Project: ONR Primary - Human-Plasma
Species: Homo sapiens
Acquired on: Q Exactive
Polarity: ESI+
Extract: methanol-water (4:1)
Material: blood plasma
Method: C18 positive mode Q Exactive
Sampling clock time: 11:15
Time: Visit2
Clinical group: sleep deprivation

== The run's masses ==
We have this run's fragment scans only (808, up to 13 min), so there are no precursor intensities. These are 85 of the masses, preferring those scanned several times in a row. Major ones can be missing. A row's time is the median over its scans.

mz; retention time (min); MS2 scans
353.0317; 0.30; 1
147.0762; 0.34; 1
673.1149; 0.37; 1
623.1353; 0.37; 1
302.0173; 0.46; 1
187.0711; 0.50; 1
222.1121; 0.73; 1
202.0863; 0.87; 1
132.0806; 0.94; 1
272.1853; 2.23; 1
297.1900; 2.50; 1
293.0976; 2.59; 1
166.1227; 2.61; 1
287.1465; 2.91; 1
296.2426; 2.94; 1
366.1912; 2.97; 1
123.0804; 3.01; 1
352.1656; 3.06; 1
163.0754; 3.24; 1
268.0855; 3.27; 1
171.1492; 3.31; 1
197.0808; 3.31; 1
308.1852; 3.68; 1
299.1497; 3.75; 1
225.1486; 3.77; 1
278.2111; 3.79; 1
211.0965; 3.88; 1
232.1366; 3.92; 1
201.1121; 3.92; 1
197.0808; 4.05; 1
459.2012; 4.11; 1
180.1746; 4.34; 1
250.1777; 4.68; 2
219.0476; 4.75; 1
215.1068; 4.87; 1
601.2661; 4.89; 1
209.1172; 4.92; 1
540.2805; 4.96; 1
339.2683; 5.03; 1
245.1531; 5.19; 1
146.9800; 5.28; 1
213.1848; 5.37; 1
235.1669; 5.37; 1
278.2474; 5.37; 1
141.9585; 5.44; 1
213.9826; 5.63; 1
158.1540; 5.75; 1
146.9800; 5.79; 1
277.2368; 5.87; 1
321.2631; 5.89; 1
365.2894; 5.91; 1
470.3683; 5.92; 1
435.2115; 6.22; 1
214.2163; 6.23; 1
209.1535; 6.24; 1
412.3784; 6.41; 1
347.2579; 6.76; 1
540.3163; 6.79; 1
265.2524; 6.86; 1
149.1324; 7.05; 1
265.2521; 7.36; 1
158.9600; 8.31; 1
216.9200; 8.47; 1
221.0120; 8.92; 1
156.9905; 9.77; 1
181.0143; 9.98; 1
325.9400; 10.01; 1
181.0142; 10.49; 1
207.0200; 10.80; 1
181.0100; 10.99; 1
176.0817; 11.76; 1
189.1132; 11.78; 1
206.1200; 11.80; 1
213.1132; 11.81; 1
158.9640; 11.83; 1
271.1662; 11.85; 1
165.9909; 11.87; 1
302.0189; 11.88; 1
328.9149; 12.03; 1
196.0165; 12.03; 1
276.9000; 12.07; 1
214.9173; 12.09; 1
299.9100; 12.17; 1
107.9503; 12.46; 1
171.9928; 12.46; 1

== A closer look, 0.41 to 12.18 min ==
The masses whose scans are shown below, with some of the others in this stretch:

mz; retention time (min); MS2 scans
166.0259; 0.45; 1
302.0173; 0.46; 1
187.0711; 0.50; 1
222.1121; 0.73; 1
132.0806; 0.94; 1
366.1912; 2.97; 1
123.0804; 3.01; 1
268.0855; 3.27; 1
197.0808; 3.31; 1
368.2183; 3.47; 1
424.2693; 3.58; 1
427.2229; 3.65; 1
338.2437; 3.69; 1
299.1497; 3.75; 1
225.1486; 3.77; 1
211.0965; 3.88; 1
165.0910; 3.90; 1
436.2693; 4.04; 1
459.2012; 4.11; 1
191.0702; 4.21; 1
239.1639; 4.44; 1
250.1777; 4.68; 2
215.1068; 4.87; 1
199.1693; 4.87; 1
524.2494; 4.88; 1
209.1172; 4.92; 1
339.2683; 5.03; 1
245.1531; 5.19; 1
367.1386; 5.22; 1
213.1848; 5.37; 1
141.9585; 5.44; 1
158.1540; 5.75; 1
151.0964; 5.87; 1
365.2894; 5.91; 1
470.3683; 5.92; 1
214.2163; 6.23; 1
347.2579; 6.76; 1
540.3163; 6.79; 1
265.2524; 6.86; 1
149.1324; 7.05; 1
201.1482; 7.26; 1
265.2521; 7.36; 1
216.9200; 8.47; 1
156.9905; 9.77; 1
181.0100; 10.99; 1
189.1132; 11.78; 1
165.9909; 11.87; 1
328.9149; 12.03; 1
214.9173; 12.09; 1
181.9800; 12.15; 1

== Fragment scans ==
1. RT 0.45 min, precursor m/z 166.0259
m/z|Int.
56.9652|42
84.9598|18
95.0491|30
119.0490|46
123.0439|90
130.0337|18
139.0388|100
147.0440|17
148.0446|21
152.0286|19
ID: Formula: undetermined. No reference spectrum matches.

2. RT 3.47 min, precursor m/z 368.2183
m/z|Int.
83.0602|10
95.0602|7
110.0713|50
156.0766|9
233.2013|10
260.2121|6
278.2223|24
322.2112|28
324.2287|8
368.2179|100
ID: C18H30N3O5+; most likely C18H29N3O5 as [M+H]+. No structure assigned. Class: Carboxylic acids and derivatives.
Structure candidates for C18H29N3O5 [M+H]+, most likely first:
  O=C(O)CCCCCCCCCCC(=O)NC(Cc1cnc[nH]1)C(=O)O (in silico) 18%
  none of these 82%
Fragment ions:
  83.0602 C4H7N2+
  95.0602 C5H7N2+
  110.0713 C5H8N3+
  156.0766 C6H10N3O2+
  233.2013 C15H25N2+
  260.2121 C16H26N3+
  278.2223 C16H28N3O+
  322.2112 C17H28N3O3+
  324.2287 C17H30N3O3+
  368.2179 C18H30N3O5+ (precursor)

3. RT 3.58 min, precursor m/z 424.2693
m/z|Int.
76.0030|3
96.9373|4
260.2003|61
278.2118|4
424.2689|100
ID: The ion is C23H38NO6+.
Fragment ions:
  76.0030 CH2NO3+
  260.2003 C17H26NO+
  278.2118 C17H28NO2+
  424.2689 C23H38NO6+ (precursor)

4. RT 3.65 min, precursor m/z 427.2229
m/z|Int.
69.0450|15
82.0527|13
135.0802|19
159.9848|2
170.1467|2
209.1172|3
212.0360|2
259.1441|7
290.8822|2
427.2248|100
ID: C24H31N2O5+; most likely C24H30N2O5 as [M+H]+. No structure assigned.
Structure candidates for C24H30N2O5 [M+H]+, most likely first:
  CC(C)(c1ccc(OCC(O)CO)cc1)c1ccc(OCC(O)Cn2ccnc2)cc1 (in silico) 21%
  none of these 79%
Fragment ions:
  69.0450 C3H5N2+
  135.0802 C9H11O+
  209.1172 C12H17O3+
  259.1441 C15H19N2O2+
  427.2248 C24H31N2O5+ (precursor)

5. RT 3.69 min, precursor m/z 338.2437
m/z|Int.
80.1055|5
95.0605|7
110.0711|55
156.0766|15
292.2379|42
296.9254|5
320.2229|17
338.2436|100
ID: C18H32N3O3+; most likely C18H31N3O3 as [M+H]+. No structure assigned. Class: Carboxylic acids and derivatives.
Structure candidates for C18H31N3O3 [M+H]+, most likely first:
  2-(dodecanoylamino)-3-(1H-imidazol-5-yl)propanoic acid, CCCCCCCCCCCC(=O)NC(Cc1cnc[nH]1)C(=O)O 26%
  none of these 74%
Fragment ions:
  95.0605 C5H7N2+
  110.0711 C5H8N3+
  156.0766 C6H10N3O2+
  292.2379 C17H30N3O+
  338.2436 C18H32N3O3+ (precursor)

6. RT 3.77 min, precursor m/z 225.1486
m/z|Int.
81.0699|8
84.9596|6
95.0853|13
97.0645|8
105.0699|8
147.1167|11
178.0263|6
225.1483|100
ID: The ion is C13H21O3+.
Structure candidates for C13H20O3 [M+H]+, most likely first:
  COC1(C)C2=CC(=O)CCC2(C)CCC1O 11%
  CC(=O)OCC1OC12C1CCC(C1)C2(C)C 9%
  none of these 80%
Fragment ions:
  81.0699 C6H9+
  95.0853 C7H11+
  97.0645 C6H9O+
  105.0699 C8H9+
  147.1167 C11H15+
  225.1483 C13H21O3+ (precursor)

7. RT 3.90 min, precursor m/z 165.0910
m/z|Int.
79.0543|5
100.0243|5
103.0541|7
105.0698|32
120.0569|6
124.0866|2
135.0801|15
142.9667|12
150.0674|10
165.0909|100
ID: The ion is C10H13O2+. May be an in-source fragment.
Fragment ions:
  79.0543 C6H7+
  103.0541 C8H7+
  105.0698 C8H9+
  120.0569 C8H8O+•
  135.0801 C9H11O+
  150.0674 C9H10O2+•
  165.0909 C10H13O2+ (precursor)

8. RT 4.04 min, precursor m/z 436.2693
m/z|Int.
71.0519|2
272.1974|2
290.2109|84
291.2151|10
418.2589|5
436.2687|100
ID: The ion is C24H38NO6+.
Fragment ions:
  290.2109 C18H28NO2+
  418.2589 C24H36NO5+
  436.2687 C24H38NO6+ (precursor)

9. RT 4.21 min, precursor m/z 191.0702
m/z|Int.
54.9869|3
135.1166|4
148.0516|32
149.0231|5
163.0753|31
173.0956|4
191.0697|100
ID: The ion is C11H11O3+.
Fragment ions:
  148.0516 C9H8O2+•
  149.0231 C8H5O3+
  163.0753 C10H11O2+
  191.0697 C11H11O3+ (precursor)

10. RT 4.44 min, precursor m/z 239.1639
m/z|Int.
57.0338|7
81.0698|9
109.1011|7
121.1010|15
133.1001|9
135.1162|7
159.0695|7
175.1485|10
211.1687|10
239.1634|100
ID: Tentative composition C14H23O3+.
Fragment ions:
  57.0338 C3H5O+
  81.0698 C6H9+
  109.1011 C8H13+
  121.1010 C9H13+
  133.1001 C10H13+
  135.1162 C10H15+
  175.1485 C13H19+
  211.1687 C13H23O2+
  239.1634 C14H23O3+ (precursor)

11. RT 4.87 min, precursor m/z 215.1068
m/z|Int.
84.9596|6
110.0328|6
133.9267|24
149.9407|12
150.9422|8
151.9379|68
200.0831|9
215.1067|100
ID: Tentative composition C14H15O2+. May be an in-source fragment. Some main peaks are unassigned, so the spectrum may be mixed.

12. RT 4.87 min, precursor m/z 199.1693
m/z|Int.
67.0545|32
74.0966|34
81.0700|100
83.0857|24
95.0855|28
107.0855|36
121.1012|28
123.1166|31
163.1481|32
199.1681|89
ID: C12H23O2+; most likely C12H22O2 as [M+H]+. No structure assigned.
Fragment ions:
  67.0545 C5H7+
  81.0700 C6H9+
  83.0857 C6H11+
  95.0855 C7H11+
  107.0855 C8H11+
  121.1012 C9H13+
  123.1166 C9H15+
  163.1481 C12H19+
  199.1681 C12H23O2+ (precursor)

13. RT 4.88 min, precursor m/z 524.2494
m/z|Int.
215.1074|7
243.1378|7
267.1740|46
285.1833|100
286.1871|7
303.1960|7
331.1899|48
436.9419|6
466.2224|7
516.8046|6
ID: C26H38NO10+; most likely C26H34O10 as [M+NH4]+. No structure assigned.

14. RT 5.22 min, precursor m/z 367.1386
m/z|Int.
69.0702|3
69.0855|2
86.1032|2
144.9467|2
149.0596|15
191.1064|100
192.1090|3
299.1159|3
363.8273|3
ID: Tentative composition C18H23O8+.
Fragment ions:
  149.0596 C9H9O2+
  191.1064 C12H15O2+

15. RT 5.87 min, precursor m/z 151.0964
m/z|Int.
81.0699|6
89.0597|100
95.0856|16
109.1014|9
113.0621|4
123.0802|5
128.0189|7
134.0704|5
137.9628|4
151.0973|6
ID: [M+H]+ of C6H14O4, probably Triethylene glycol, OCCOCCOCCO. Class: Organooxygen compounds.
Structure candidates for C6H14O4 [M+H]+, most likely first:
  Triethylene glycol, OCCOCCOCCO 75%
  none of these 25%
Fragment ions:
  89.0597 C4H9O2+ (piece *CCOCCO)
  151.0973 C6H15O4+ (precursor)

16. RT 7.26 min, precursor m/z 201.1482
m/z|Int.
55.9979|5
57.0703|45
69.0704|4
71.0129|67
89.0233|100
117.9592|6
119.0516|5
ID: C11H21O3+; most likely C11H20O3 as [M+H]+. No structure assigned.
Structure candidates for C11H20O3 [M+H]+, most likely first:
  octyl 3-oxopropanoate, CCCCCCCCOC(=O)CC=O 11%
  butyl 3-butoxyprop-2-enoate, CCCCOC=CC(=O)OCCCC 9%
  none of these 80%
Fragment ions:
  57.0703 C4H9+
  71.0129 C3H3O2+
  89.0233 C3H5O3+

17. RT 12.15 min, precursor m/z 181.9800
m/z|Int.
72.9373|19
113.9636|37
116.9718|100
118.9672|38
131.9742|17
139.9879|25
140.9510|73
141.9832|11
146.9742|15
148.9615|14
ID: Likely inorganic or metal-containing ion.

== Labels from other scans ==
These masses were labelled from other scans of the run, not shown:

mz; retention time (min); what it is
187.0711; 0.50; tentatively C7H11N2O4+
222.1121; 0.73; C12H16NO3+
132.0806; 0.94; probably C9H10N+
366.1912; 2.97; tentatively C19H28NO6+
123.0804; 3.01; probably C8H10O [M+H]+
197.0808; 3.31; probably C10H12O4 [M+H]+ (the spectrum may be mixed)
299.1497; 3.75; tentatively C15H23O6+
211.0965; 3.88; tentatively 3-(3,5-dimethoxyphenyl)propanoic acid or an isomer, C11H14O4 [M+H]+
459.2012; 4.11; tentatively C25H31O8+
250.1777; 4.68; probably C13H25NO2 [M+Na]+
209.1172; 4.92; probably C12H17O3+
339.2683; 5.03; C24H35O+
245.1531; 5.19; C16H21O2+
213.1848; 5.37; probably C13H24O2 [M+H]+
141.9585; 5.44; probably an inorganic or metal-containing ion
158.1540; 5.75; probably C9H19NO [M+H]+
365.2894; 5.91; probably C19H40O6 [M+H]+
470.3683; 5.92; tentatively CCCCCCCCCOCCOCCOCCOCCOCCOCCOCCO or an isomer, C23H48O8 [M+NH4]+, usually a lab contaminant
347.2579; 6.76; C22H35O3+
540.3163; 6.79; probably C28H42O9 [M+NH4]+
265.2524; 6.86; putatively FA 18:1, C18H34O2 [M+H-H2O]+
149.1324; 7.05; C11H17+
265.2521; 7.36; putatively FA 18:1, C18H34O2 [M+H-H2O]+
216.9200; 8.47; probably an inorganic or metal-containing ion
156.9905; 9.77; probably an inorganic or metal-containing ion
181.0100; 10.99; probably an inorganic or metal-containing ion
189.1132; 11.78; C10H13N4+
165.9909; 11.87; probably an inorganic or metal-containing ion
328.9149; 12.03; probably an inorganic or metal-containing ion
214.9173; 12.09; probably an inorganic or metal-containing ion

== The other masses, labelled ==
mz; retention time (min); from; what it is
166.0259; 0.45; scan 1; not assigned
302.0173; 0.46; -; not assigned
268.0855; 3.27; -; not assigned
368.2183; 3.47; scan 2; probably C18H29N3O5 [M+H]+
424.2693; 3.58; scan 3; C23H38NO6+
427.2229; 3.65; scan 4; probably C24H30N2O5 [M+H]+
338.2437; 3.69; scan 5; probably C18H31N3O3 [M+H]+
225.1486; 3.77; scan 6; C13H21O3+
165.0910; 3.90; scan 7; C10H13O2+
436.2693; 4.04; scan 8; C24H38NO6+
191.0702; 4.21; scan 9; C11H11O3+
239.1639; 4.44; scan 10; tentatively C14H23O3+
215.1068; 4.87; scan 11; tentatively C14H15O2+ (the spectrum may be mixed)
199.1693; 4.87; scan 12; probably C12H22O2 [M+H]+
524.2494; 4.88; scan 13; probably C26H34O10 [M+NH4]+
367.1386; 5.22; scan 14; tentatively C18H23O8+
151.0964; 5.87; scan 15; likely Triethylene glycol, C6H14O4 [M+H]+, usually a lab contaminant
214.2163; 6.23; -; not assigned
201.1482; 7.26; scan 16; probably C11H20O3 [M+H]+
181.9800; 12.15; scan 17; probably an inorganic or metal-containing ion